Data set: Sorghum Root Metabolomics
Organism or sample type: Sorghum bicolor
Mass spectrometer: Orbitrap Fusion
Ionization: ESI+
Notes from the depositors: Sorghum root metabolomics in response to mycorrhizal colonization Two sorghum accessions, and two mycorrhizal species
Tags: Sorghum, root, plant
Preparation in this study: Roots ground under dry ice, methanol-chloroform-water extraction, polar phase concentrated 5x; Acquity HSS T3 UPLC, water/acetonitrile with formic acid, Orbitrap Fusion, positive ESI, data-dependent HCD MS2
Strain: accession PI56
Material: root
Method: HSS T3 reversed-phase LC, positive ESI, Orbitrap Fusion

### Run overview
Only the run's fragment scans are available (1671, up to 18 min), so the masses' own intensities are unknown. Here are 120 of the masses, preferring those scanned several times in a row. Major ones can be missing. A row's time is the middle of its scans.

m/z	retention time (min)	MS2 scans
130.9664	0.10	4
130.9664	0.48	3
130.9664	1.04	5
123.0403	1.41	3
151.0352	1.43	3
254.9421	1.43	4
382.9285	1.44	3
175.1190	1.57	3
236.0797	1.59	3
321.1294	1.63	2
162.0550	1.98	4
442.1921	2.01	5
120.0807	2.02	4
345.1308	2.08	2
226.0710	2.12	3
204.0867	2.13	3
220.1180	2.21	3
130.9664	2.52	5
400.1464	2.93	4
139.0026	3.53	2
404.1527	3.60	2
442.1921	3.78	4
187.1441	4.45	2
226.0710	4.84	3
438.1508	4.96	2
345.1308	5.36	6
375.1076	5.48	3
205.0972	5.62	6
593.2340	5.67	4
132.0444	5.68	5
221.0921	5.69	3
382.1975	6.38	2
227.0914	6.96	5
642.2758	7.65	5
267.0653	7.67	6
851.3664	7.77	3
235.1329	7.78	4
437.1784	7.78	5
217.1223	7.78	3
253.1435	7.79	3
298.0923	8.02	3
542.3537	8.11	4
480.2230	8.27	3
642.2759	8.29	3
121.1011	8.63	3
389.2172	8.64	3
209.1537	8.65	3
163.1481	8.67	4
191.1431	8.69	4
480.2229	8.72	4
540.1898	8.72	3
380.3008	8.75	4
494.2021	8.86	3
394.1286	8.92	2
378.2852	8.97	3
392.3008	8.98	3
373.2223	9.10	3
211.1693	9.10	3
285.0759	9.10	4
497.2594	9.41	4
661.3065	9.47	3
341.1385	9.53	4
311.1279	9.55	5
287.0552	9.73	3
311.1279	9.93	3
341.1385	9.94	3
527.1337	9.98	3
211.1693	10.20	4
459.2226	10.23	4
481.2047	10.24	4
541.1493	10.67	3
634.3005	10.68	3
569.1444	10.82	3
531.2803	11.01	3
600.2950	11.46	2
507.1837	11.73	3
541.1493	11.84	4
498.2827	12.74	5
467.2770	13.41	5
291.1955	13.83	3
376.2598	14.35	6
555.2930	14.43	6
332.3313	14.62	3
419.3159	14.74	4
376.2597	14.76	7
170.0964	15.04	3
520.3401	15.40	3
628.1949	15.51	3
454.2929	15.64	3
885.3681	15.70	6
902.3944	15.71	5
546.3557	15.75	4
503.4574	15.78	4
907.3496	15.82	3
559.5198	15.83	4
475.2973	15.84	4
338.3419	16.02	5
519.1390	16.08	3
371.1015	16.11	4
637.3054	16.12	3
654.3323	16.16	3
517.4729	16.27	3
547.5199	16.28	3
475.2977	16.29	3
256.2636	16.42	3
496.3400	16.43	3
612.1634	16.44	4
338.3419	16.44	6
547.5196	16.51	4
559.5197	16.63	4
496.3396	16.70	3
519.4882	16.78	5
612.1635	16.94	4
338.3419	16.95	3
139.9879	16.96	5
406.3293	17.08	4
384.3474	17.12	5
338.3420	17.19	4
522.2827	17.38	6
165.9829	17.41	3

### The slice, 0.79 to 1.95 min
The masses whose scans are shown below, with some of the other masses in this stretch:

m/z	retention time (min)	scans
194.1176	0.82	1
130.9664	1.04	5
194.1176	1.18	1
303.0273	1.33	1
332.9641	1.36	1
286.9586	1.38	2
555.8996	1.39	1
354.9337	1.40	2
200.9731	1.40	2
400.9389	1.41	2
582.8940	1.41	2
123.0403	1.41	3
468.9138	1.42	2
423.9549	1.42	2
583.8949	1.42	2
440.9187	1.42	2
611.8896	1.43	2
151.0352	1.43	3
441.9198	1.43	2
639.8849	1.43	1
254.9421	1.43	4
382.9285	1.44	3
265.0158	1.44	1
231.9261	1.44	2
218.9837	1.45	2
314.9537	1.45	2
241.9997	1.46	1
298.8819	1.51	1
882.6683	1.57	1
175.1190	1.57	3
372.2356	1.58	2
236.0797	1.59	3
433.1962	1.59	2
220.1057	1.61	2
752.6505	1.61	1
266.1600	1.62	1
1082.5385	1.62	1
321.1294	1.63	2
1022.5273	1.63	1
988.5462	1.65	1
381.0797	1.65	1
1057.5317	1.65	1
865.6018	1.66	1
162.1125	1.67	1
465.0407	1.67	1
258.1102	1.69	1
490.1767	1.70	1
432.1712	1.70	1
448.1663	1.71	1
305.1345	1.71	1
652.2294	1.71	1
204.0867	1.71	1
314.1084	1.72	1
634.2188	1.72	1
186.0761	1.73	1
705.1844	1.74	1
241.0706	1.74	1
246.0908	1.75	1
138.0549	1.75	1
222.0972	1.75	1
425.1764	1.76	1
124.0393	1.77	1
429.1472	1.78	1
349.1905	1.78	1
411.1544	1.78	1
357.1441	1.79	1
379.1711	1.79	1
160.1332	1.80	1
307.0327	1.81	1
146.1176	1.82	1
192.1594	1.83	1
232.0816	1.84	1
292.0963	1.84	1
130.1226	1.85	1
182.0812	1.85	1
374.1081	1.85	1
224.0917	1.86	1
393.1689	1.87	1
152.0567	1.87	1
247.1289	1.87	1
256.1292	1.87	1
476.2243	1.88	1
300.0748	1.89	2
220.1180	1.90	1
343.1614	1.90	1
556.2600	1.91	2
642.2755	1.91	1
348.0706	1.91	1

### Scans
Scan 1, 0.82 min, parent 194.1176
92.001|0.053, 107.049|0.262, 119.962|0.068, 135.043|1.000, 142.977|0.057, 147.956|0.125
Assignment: The ion is C11H16NO2+.
Peak assignments: 135.043 = C8H7O2+ (C3H9N lost); 107.049 = C7H7O+ (C4H9NO lost)

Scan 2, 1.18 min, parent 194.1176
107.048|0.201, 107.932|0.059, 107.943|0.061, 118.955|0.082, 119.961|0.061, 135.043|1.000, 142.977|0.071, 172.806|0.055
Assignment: The ion is C11H16NO2+.
Peak assignments: 135.043 = C8H7O2+ (C3H9N lost); 107.048 = C7H7O+ (C4H9NO lost)

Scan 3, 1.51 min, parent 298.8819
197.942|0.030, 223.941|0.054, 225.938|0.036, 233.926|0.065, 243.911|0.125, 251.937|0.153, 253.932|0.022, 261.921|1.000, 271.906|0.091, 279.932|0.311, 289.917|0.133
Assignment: Reads as inorganic or metal-containing ion.

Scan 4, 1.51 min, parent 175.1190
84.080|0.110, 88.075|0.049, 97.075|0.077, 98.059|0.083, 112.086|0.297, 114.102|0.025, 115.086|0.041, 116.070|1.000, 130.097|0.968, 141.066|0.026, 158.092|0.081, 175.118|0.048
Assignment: [M+H]+ of C6H14N4O2: Arginine, NC(N)=NCCCC(N)C(=O)O. Likely class: Carboxylic acids and derivatives.
Peak assignments: 175.118 = precursor; 158.092 = C6H12N3O2+ (NH3 lost); 130.097 = C5H12N3O+ (CH3NO lost); 116.070 = C5H10NO2+ (CH5N3 lost); 115.086 = C5H11N2O+ (CH4N2O lost); 112.086 = C5H10N3+ (CH5NO2 lost); 98.059 = C5H8NO+ (CH7N3O lost); 97.075 = C5H9N2+ (CH6N2O2 lost); 88.075 = C4H10NO+ (C2H5N3O lost); 84.080 = C5H10N+ (CH5N3O2 lost)
Possible structures for C6H14N4O2 [M+H]+ (probability): Arginine, NC(N)=NCCCC(N)C(=O)O (0.91); something else (0.09)

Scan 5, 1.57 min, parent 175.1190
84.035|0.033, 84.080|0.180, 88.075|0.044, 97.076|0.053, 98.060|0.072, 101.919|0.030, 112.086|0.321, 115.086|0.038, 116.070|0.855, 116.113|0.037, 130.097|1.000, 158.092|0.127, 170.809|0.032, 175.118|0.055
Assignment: [M+H]+ of C6H14N4O2: Arginine, NC(N)=NCCCC(N)C(=O)O. Likely class: Carboxylic acids and derivatives.
Peak assignments: 175.118 = precursor; 158.092 = C6H12N3O2+ (NH3 lost); 130.097 = C5H12N3O+ (CH3NO lost); 116.070 = C5H10NO2+ (CH5N3 lost); 112.086 = C5H10N3+ (CH5NO2 lost); 98.060 = C5H8NO+ (CH7N3O lost); 97.076 = C5H9N2+ (CH6N2O2 lost); 88.075 = C4H10NO+ (C2H5N3O lost); 84.080 = C5H10N+ (CH5N3O2 lost)
Possible structures for C6H14N4O2 [M+H]+ (probability): Arginine, NC(N)=NCCCC(N)C(=O)O (0.91); something else (0.09)

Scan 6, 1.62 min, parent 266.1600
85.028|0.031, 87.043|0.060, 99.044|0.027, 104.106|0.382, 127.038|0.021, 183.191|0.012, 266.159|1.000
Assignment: The ion is C11H24NO6+. Likely class: Organooxygen compounds.
Peak assignments: 266.159 = precursor; 127.038 = C6H7O3+; 104.106 = C5H14NO+ (C6H10O5 lost); 99.044 = C5H7O2+; 87.043 = C4H7O2+ (C7H17NO4 lost); 85.028 = C4H5O2+

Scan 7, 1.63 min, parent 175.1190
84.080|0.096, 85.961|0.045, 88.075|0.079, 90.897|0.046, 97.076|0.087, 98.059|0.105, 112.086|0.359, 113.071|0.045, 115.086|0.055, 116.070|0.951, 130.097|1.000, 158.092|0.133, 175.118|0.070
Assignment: [M+H]+ of C6H14N4O2: Arginine, NC(N)=NCCCC(N)C(=O)O. Likely class: Carboxylic acids and derivatives.
Peak assignments: 175.118 = precursor; 158.092 = C6H12N3O2+ (NH3 lost); 130.097 = C5H12N3O+ (CH3NO lost); 116.070 = C5H10NO2+ (CH5N3 lost); 115.086 = C5H11N2O+ (CH4N2O lost); 113.071 = C5H9N2O+ (CH6N2O lost); 112.086 = C5H10N3+ (CH5NO2 lost); 98.059 = C5H8NO+ (CH7N3O lost); 97.076 = C5H9N2+ (CH6N2O2 lost); 88.075 = C4H10NO+ (C2H5N3O lost); 84.080 = C5H10N+ (CH5N3O2 lost)
Possible structures for C6H14N4O2 [M+H]+ (probability): Arginine, NC(N)=NCCCC(N)C(=O)O (0.91); something else (0.09)

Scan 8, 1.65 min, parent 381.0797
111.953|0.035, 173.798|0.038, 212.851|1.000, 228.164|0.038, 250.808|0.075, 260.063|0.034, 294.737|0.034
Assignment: Reads as inorganic or metal-containing ion. A better scan would help confirm this.

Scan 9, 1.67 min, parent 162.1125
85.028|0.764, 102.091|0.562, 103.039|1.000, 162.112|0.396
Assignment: The ion is C7H16NO3+.
Peak assignments: 162.112 = precursor; 103.039 = C4H7O3+ (C3H9N lost); 102.091 = C5H12NO+ (C2H4O2 lost); 85.028 = C4H5O2+

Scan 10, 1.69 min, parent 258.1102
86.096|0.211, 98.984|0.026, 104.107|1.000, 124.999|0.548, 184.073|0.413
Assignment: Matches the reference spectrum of Glycero-3-phosphocholine. Formula C8H20NO6P, ion [M+H]+, structure C[N+](C)(C)CCOP(=O)([O-])OCC(O)CO. A positional isomer or stereoisomer could give the same spectrum. Compound class: Lipids and lipid-like molecules > Glycerophospholipids.
Peak assignments: 184.073 = C5H15NO4P+ (C3H6O2 lost); 124.999 = C2H6O4P+ (C6H15NO2 lost); 104.107 = C5H14NO+ (C3H7O5P lost); 98.984 = H4O4P+ (C8H17NO2 lost); 86.096 = C5H12N+ (C3H9O6P lost)

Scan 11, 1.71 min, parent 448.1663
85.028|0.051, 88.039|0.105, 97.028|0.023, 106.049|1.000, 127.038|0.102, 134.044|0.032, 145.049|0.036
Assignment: The ion is best explained as C15H30NO14+.
Peak assignments: 127.038 = C6H7O3+; 85.028 = C4H5O2+

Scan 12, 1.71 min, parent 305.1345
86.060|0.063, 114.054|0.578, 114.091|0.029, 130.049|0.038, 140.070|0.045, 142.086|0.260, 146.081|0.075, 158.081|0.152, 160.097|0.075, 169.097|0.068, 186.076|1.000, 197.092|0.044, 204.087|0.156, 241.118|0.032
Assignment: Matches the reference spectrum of Deoxymugineic acid (DMA). Formula C12H20N2O7, ion [M+H]+, structure O=C(O)C(O)CCNC(CCN1CCC1C(=O)O)C(=O)O. (Carboxylic acids and derivatives).
Peak assignments: 204.087 = C8H14NO5+ (C4H7NO2 lost); 197.092 = C9H13N2O3+ (C3H8O4 lost); 186.076 = C8H12NO4+ (C4H9NO3 lost); 169.097 = C8H13N2O2+ (C4H8O5 lost); 160.097 = C7H14NO3+ (C5H7NO4 lost); 158.081 = C7H12NO3+ (C5H9NO4 lost); 146.081 = C6H12NO3+ (C6H9NO4 lost); 142.086 = C7H12NO2+ (C5H9NO5 lost); 140.070 = C7H10NO2+ (C5H11NO5 lost); 130.049 = C5H8NO3+ (C7H13NO4 lost); 114.054 = C5H8NO2+ (C7H13NO5 lost); 86.060 = C4H8NO+

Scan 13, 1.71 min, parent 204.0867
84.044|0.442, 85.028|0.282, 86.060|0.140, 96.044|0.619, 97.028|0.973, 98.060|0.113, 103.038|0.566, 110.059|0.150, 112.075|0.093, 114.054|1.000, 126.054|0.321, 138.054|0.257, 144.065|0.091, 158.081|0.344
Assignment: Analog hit: Glucosamine | NC1C(O)OC(CO)C(O)C1O | [M+H-H2O]+ | delta +42.0106 | +C2H2O. Ion formula C8H14NO5+. The scaffold is a hypothesis.
Peak assignments: 158.081 = C7H12NO3+ (CH2O2 lost); 144.065 = C6H10NO3+ (C2H4O2 lost); 138.054 = C7H8NO2+; 126.054 = C6H8NO2+ (C2H6O3 lost); 114.054 = C5H8NO2+ (C3H6O3 lost); 112.075 = C6H10NO+ (C2H4O4 lost); 110.059 = C6H8NO+ (C2H6O4 lost); 103.038 = C4H7O3+ (C4H7NO2 lost); 98.060 = C5H8NO+ (C3H6O4 lost); 97.028 = C5H5O2+ (C3H9NO3 lost); 96.044 = C5H6NO+ (C3H8O4 lost); 86.060 = C4H8NO+ (C4H6O4 lost); 85.028 = C4H5O2+ (C4H9NO3 lost); 84.044 = C4H6NO+ (C4H8O4 lost)

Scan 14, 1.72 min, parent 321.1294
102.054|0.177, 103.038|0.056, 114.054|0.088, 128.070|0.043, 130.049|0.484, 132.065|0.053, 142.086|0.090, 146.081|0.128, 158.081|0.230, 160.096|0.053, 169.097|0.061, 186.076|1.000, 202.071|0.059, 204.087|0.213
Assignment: C12H21N2O8+; most likely C12H20N2O8 as [M+H]+. No structure assigned. Likely class: Carboxylic acids and derivatives.
Peak assignments: 204.087 = C8H14NO5+ (C4H7NO3 lost); 202.071 = C8H12NO5+ (C4H9NO3 lost); 186.076 = C8H12NO4+ (C4H9NO4 lost); 169.097 = C8H13N2O2+ (C4H8O6 lost); 160.096 = C7H14NO3+ (C5H7NO5 lost); 158.081 = C7H12NO3+ (C5H9NO5 lost); 146.081 = C6H12NO3+ (C6H9NO5 lost); 142.086 = C7H12NO2+ (C5H9NO6 lost); 132.065 = C5H10NO3+ (C7H11NO5 lost); 130.049 = C5H8NO3+ (C7H13NO5 lost); 128.070 = C6H10NO2+ (C6H11NO6 lost); 114.054 = C5H8NO2+; 103.038 = C4H7O3+; 102.054 = C4H8NO2+
Possible structures for C12H20N2O8 [M+H]+ (probability): 3-epi-3-hydroxy-2'-deoxymugineic acid, O=C(O)C(O)CCNC(CCN1CC(O)C1C(=O)O)C(=O)O (0.15); something else (0.85)

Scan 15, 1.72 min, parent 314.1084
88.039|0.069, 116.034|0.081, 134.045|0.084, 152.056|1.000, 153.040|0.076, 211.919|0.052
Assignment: Fragments with one fitting formula: 116.034 C4H6NO3+, 88.039 C3H6NO2+. Formula: undetermined. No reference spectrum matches.

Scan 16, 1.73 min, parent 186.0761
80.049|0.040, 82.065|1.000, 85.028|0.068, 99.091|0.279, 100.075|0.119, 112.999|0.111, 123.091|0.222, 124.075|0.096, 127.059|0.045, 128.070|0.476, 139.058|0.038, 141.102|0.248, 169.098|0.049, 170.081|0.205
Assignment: The ion is C8H12NO4+.
Peak assignments: 128.070 = C6H10NO2+ (C2H2O2 lost); 124.075 = C7H10NO+ (CH2O3 lost); 100.075 = C5H10NO+ (C3H2O3 lost); 85.028 = C4H5O2+ (C4H7NO2 lost); 82.065 = C5H8N+ (C3H4O4 lost)

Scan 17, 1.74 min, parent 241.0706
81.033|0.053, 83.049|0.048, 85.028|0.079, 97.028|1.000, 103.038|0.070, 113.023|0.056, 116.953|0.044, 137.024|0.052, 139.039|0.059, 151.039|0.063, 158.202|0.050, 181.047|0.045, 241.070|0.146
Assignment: The ion is C11H13O6+.
Peak assignments: 241.070 = precursor; 151.039 = C8H7O3+ (C3H6O3 lost); 139.039 = C7H7O3+ (C4H6O3 lost); 137.024 = C7H5O3+ (C4H8O3 lost); 113.023 = C5H5O3+ (C6H8O3 lost); 103.038 = C4H7O3+ (C7H6O3 lost); 97.028 = C5H5O2+ (C6H8O4 lost); 85.028 = C4H5O2+ (C7H8O4 lost); 83.049 = C5H7O+ (C6H6O5 lost); 81.033 = C5H5O+ (C6H8O5 lost)

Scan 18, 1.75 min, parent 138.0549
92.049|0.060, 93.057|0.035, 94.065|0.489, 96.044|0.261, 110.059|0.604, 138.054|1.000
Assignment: The ion is C7H8NO2+. Likely class: Pyridines and derivatives.
Peak assignments: 138.054 = precursor; 110.059 = C6H8NO+ (CO lost); 96.044 = C5H6NO+ (C2H2O lost); 94.065 = C6H8N+ (CO2 lost); 92.049 = C6H6N+ (CH2O2 lost)

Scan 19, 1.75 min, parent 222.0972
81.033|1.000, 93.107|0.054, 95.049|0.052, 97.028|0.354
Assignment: The ion is C8H16NO6+.
Peak assignments: 97.028 = C5H5O2+; 95.049 = C6H7O+; 81.033 = C5H5O+
Possible structures (probability): CC(=O)OC1C2OCC(O2)C(O)C1O as [M+NH4]+ (0.17); CC(=O)OC1C(O)C2COC(O2)C1O as [M+NH4]+ (0.15); N-Acetyl-glucopyranosylamine, CC(=O)NC1OC(CO)C(O)C(O)C1O as [M+H]+ (0.05); 4,6,10,12-tetraoxatricyclo[7.3.0.03,7]dodecane-2,8-diol, OC1C2OCOC2C(O)C2OCOC12 as [M+NH4]+ (0.04); something else (0.59)

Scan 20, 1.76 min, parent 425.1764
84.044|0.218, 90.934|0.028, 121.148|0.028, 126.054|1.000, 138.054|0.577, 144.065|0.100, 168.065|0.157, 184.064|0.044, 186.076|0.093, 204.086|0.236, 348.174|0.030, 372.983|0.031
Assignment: Tentatively NAGOS-2, CC(=O)NC1C(O)OC(CO)C(OC2OC(CO)C(O)C(O)C2NC(C)=O)C1O or a related isomer (C16H28N2O11, [M+H]+). Likely class: Organooxygen compounds.
Peak assignments: 204.086 = C8H14NO5+; 186.076 = C8H12NO4+; 168.065 = C8H10NO3+; 144.065 = C6H10NO3+; 138.054 = C7H8NO2+; 126.054 = C6H8NO2+; 84.044 = C4H6NO+
Possible structures for C16H28N2O11 [M+H]+ (probability): NAGOS-2, CC(=O)NC1C(O)OC(CO)C(OC2OC(CO)C(O)C(O)C2NC(C)=O)C1O (0.35); GlcpNAc-(1->3)-GalpNAc, CC(=O)NC1C(OC2C(O)C(CO)OC(O)C2NC(C)=O)OC(CO)C(O)C1O (0.20); CC(=O)NC1C(O)OC(COC2OC(CO)C(O)C(O)C2NC(C)=O)C(O)C1O (0.05); alpha-GalpNAc-(1->3)-GalfNAc, CC(=O)NC1C(OC2C(NC(C)=O)C(O)OC2C(O)CO)OC(CO)C(O)C1O (0.04); something else (0.36)

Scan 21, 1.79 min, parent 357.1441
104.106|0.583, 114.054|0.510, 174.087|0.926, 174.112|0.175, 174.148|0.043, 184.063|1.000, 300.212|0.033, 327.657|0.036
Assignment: Fragments with one fitting formula: 174.112 C8H16NO3+, 174.087 C6H12N3O3+, 114.054 C5H8NO2+, 104.106 C5H14NO+. Possible markers: 104.106 (choline). Formula: undetermined. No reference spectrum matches.

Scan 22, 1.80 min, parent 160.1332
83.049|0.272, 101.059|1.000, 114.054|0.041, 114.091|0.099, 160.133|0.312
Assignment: The ion is C8H18NO2+.
Peak assignments: 160.133 = precursor; 114.091 = C6H12NO+ (C2H6O lost); 101.059 = C5H9O2+ (C3H9N lost); 83.049 = C5H7O+
Possible structures for C8H18NO2 [M]+ (probability): (2-hydroxy-4-oxopentyl)-trimethylazanium, CC(=O)CC(O)C[N+](C)(C)C (0.46); something else (0.54)

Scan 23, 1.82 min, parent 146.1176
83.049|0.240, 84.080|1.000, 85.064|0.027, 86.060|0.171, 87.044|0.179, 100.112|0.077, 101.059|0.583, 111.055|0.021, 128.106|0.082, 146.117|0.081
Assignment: The ion is C7H16NO2+. Likely class: Fatty Acyls.
Peak assignments: 146.117 = precursor; 128.106 = C7H14NO+ (H2O lost); 101.059 = C5H9O2+ (C2H7N lost); 100.112 = C6H14N+ (CH2O2 lost); 87.044 = C4H7O2+ (C3H9N lost); 86.060 = C4H8NO+ (C3H8O lost); 84.080 = C5H10N+ (C2H6O2 lost); 83.049 = C5H7O+

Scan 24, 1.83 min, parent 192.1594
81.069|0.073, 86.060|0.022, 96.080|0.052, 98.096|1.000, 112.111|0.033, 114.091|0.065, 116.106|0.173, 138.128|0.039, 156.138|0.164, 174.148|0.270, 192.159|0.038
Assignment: C9H21NO3, [M+H]+: Triisopropanolamine or an isomer (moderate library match). CC(O)CN(CC(C)O)CC(C)O.
Peak assignments: 192.159 = precursor; 174.148 = C9H20NO2+ (H2O lost); 156.138 = C9H18NO+ (2 H2O lost); 138.128 = C9H16N+ (3 H2O lost); 116.106 = C6H14NO+ (C3H8O2 lost); 114.091 = C6H12NO+; 98.096 = C6H12N+; 96.080 = C6H10N+; 81.069 = C6H9+

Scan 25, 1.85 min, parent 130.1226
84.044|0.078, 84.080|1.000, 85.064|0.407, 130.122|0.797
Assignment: C7H16NO+; most likely C7H15NO as [M+H]+. No structure assigned.
Peak assignments: 130.122 = precursor; 85.064 = C5H9O+ (C2H7N lost); 84.080 = C5H10N+ (C2H6O lost)

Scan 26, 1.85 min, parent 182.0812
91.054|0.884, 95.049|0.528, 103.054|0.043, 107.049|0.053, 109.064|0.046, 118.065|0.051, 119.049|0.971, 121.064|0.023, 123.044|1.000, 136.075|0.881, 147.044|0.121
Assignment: Tyrosine, C9H11NO3, [M+H]+, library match (level 2). SMILES c1cc(CC(N)C(=O)O)ccc1O.
Peak assignments: 147.044 = C9H7O2+ (H2O + NH3 lost); 136.075 = C8H10NO+ tyrosine immonium; 123.044 = C7H7O2+ (C2H5NO lost); 119.049 = C8H7O+ (CH5NO2 lost); 118.065 = C8H8N+ (CH2O2 + H2O lost); 103.054 = C8H7+ (CH5NO3 lost); 95.049 = C6H7O+ (C3H5NO2 lost); 91.054 = C7H7+ benzyl/tropylium

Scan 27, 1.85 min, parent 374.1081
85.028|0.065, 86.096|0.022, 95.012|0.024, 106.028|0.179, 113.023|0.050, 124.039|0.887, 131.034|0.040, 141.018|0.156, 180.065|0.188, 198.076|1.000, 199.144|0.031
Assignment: C15H20NO10+; most likely C15H19NO10 as [M+H]+. No structure assigned. Likely class: Organooxygen compounds.
Peak assignments: 198.076 = C9H12NO4+ (C6H8O6 lost); 180.065 = C9H10NO3+ (C6H10O7 lost); 141.018 = C6H5O4+; 124.039 = C6H6NO2+; 113.023 = C5H5O3+; 106.028 = C6H4NO+; 85.028 = C4H5O2+
Possible structures for C15H19NO10 [M+H]+ (probability): O=C(OCC(O)COC1OC(C(=O)O)C(O)C(O)C1O)c1cccnc1 (in silico) (0.15); O=C(OCC(CO)OC1OC(C(=O)O)C(O)C(O)C1O)c1cccnc1 (in silico) (0.06); something else (0.79)

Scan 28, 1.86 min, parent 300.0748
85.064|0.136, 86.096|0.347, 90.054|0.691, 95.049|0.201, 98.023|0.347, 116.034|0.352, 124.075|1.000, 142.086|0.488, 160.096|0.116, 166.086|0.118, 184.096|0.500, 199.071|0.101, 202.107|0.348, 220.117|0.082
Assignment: C9H18NO8S+; most likely C9H17NO8S as [M+H]+. No structure assigned.
Peak assignments: 220.117 = C9H18NO5+ (SO3 lost); 202.107 = C9H16NO4+ (H2O4S lost); 160.096 = C7H14NO3+ (C2H4O5S lost); 142.086 = C7H12NO2+ (C2H6O6S lost); 124.075 = C7H10NO+; 116.034 = C4H6NO3+ (C5H12O5S lost); 98.023 = C4H4NO2+; 95.049 = C6H7O+; 90.054 = C3H8NO2+; 86.096 = C5H12N+; 85.064 = C5H9O+
Possible structures for C9H17NO8S [M+H]+ (probability): CC(C)(COS(=O)(=O)O)C(O)C(=O)NCCC(=O)O (in silico) (0.14); CC(C)(CO)C(OS(=O)(=O)O)C(=O)NCCC(=O)O (in silico) (0.04); CC(C)(CO)C(O)C(=O)NCCC(=O)OS(=O)(=O)O (0.03); something else (0.79)

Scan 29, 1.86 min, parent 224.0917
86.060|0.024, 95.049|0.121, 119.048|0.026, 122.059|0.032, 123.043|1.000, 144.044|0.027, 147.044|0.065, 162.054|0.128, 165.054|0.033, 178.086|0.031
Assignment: C11H14NO4+; most likely C11H13NO4 as [M+H]+. No structure assigned.
Peak assignments: 162.054 = C9H8NO2+ (C2H6O2 lost); 147.044 = C9H7O2+ (C2H7NO2 lost); 123.043 = C7H7O2+ (C4H7NO2 lost); 95.049 = C6H7O+ (C5H7NO3 lost)

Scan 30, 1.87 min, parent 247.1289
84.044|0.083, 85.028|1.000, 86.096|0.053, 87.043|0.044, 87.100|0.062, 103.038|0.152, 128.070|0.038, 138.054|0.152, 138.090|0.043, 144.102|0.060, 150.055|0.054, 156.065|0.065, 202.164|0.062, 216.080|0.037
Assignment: The ion is C10H19N2O5+.
Peak assignments: 156.065 = C7H10NO3+ (C3H9NO2 lost); 150.055 = C8H8NO2+; 144.102 = C7H14NO2+ (C3H5NO3 lost); 138.090 = C8H12NO+ (C2H7NO4 lost); 138.054 = C7H8NO2+; 103.038 = C4H7O3+ (C6H12N2O2 lost); 87.043 = C4H7O2+ (C6H12N2O3 lost); 86.096 = C5H12N+ (C5H7NO5 lost); 85.028 = C4H5O2+ (C6H14N2O3 lost); 84.044 = C4H6NO+ (C6H13NO4 lost)

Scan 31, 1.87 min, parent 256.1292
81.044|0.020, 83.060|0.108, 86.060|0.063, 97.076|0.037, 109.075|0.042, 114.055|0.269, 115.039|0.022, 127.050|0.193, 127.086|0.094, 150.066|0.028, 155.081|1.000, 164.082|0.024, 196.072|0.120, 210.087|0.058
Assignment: The ion is C11H18N3O4+. Likely class: Carboxylic acids and derivatives.
Peak assignments: 196.072 = C8H10N3O3+ (C3H8O lost); 155.081 = C7H11N2O2+ (C4H7NO2 lost); 127.086 = C6H11N2O+ (C5H7NO3 lost); 127.050 = C5H7N2O2+ (C6H11NO2 lost); 114.055 = C5H8NO2+ (C6H10N2O2 lost); 109.075 = C6H9N2+ (C5H9NO4 lost); 86.060 = C4H8NO+ (C7H10N2O3 lost); 83.060 = C4H7N2+ (C7H11NO4 lost)

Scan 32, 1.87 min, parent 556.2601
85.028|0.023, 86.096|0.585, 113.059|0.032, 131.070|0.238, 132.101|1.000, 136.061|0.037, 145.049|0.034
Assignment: Best ion formula, uncertain: C23H42NO14+.
Peak assignments: 132.101 = C6H14NO2+; 131.070 = C6H11O3+; 86.096 = C5H12N+

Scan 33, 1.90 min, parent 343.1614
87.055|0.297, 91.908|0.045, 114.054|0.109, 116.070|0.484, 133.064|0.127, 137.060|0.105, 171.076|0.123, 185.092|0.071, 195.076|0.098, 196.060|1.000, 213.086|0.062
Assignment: C14H23N4O6+; most likely C14H22N4O6 as [M+H]+. No structure assigned.
Peak assignments: 213.086 = C9H13N2O4+ (C5H10N2O2 lost); 196.060 = C9H10NO4+ (C5H13N3O2 lost); 195.076 = C9H11N2O3+ (C5H12N2O3 lost); 185.092 = C8H13N2O3+ (C6H10N2O3 lost); 171.076 = C7H11N2O3+ (C7H12N2O3 lost); 137.060 = C8H9O2+; 133.064 = C9H9O+; 116.070 = C5H10NO2+; 114.054 = C5H8NO2+; 87.055 = C3H7N2O+
Possible structures for C14H22N4O6 [M+H]+ (probability): CC(=O)NC(C)C(=O)NC(CC(N)=O)C(=O)N1CCCC1C(=O)O (in silico) (0.20); something else (0.80)

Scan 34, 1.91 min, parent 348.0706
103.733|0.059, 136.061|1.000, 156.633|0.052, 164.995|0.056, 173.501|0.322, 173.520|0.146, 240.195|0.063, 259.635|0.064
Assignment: C10H15N5O7P+; most likely C10H14N5O7P as [M+H]+. No structure assigned.
Peak assignments: 136.061 = C5H6N5+
Possible structures for C10H14N5O7P [M+H]+ (probability): 2'-Adenylic acid, Nc1ncnc2c1ncn2C1OC(CO)C(O)C1OP(=O)(O)O (0.26); 3'-AMP, Nc1ncnc2c1ncn2C1OC(CO)C(OP(=O)(O)O)C1O (0.06); adenosine 5'-monophosphate, Nc1ncnc2c1ncn2C1OC(COP(=O)(O)O)C(O)C1O (0.05); something else (0.63)

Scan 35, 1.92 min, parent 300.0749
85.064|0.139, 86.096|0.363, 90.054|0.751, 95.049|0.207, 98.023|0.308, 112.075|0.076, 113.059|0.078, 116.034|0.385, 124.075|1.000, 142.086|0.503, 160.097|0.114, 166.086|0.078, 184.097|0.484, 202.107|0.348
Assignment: C9H18NO8S+; most likely C9H17NO8S as [M+H]+. No structure assigned. Likely class: Carboxylic acids and derivatives.
Peak assignments: 202.107 = C9H16NO4+ (H2O4S lost); 160.097 = C7H14NO3+ (C2H4O5S lost); 142.086 = C7H12NO2+ (C2H6O6S lost); 124.075 = C7H10NO+; 116.034 = C4H6NO3+ (C5H12O5S lost); 113.059 = C6H9O2+ (C3H9NO6S lost); 112.075 = C6H10NO+ (C3H8O7S lost); 98.023 = C4H4NO2+; 95.049 = C6H7O+; 90.054 = C3H8NO2+; 86.096 = C5H12N+; 85.064 = C5H9O+
Possible structures for C9H17NO8S [M+H]+ (probability): CC(C)(COS(=O)(=O)O)C(O)C(=O)NCCC(=O)O (in silico) (0.14); CC(C)(CO)C(OS(=O)(=O)O)C(=O)NCCC(=O)O (in silico) (0.04); CC(C)(CO)C(O)C(=O)NCCC(=O)OS(=O)(=O)O (0.03); something else (0.79)

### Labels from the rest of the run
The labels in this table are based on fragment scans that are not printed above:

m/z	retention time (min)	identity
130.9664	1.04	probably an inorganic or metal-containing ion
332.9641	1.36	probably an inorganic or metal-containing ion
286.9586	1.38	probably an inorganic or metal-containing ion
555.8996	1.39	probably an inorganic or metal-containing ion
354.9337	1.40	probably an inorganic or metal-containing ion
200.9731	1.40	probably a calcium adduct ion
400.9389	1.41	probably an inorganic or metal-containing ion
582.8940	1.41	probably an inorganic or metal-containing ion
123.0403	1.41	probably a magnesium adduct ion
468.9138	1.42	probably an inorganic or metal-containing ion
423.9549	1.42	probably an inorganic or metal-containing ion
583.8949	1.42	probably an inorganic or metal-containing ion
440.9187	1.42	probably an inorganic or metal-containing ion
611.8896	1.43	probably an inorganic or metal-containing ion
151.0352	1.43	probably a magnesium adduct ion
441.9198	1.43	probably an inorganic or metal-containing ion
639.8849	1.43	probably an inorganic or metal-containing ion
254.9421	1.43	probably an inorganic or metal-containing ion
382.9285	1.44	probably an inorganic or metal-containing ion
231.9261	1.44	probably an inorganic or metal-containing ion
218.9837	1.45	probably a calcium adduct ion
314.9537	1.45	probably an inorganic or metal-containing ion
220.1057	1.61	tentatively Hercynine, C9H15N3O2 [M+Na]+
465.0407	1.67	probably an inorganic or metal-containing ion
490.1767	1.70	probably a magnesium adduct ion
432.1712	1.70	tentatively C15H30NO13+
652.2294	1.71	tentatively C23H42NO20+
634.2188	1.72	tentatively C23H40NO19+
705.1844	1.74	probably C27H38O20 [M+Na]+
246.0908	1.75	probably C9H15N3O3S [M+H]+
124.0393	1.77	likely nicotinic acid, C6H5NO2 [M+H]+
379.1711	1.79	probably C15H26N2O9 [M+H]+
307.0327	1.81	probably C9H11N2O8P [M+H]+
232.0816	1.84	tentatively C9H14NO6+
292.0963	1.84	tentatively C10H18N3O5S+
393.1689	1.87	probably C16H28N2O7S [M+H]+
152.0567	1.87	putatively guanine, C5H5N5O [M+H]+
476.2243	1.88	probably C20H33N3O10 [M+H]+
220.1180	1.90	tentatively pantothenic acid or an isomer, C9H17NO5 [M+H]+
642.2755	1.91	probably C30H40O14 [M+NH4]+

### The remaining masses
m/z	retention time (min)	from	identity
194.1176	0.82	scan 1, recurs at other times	C11H16NO2+ (perhaps background, or a peak's tail)
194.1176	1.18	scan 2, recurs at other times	C11H16NO2+ (perhaps background, or a peak's tail)
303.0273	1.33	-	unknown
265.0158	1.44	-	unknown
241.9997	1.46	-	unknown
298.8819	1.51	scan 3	probably an inorganic or metal-containing ion
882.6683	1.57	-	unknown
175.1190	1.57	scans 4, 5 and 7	Arginine, C6H14N4O2 [M+H]+
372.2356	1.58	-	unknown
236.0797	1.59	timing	probably [M+K]+ of the molecule that gives 220.1057 (tentatively Hercynine)
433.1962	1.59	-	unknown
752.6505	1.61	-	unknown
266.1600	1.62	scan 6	C11H24NO6+
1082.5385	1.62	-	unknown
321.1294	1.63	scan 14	probably C12H20N2O8 [M+H]+
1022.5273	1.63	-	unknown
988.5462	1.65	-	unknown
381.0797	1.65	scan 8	probably an inorganic or metal-containing ion
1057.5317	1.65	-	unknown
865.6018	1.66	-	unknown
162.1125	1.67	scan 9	C7H16NO3+
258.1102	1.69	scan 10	putatively Glycero-3-phosphocholine, C8H20NO6P [M+H]+
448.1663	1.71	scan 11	C15H30NO14+
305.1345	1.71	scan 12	putatively Deoxymugineic acid (DMA), C12H20N2O7 [M+H]+
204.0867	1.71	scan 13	C8H14NO5+
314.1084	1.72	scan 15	unknown
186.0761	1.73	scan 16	C8H12NO4+
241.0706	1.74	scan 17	C11H13O6+
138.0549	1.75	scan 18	C7H8NO2+
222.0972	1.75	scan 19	C8H16NO6+
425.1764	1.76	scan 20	tentatively NAGOS-2 or an isomer, C16H28N2O11 [M+H]+
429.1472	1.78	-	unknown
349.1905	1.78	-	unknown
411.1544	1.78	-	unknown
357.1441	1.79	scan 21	unknown
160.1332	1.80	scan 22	C8H18NO2+
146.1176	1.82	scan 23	C7H16NO2+
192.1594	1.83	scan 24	tentatively Triisopropanolamine or an isomer, C9H21NO3 [M+H]+, usually a lab contaminant
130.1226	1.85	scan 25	probably C7H15NO [M+H]+
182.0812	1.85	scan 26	putatively Tyrosine, C9H11NO3 [M+H]+
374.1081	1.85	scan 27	probably C15H19NO10 [M+H]+
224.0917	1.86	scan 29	probably C11H13NO4 [M+H]+
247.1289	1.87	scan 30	C10H19N2O5+
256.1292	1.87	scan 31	C11H18N3O4+
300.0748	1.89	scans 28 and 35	probably C9H17NO8S [M+H]+
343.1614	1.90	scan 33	probably C14H22N4O6 [M+H]+
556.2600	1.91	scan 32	tentatively C23H42NO14+
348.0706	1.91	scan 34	probably C10H14N5O7P [M+H]+

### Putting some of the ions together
- At 1.61 min, 2 masses probably come from one molecule, tentatively Hercynine (C9H15N3O2): 220.1057 [M+Na]+ and 236.0797 [M+K]+.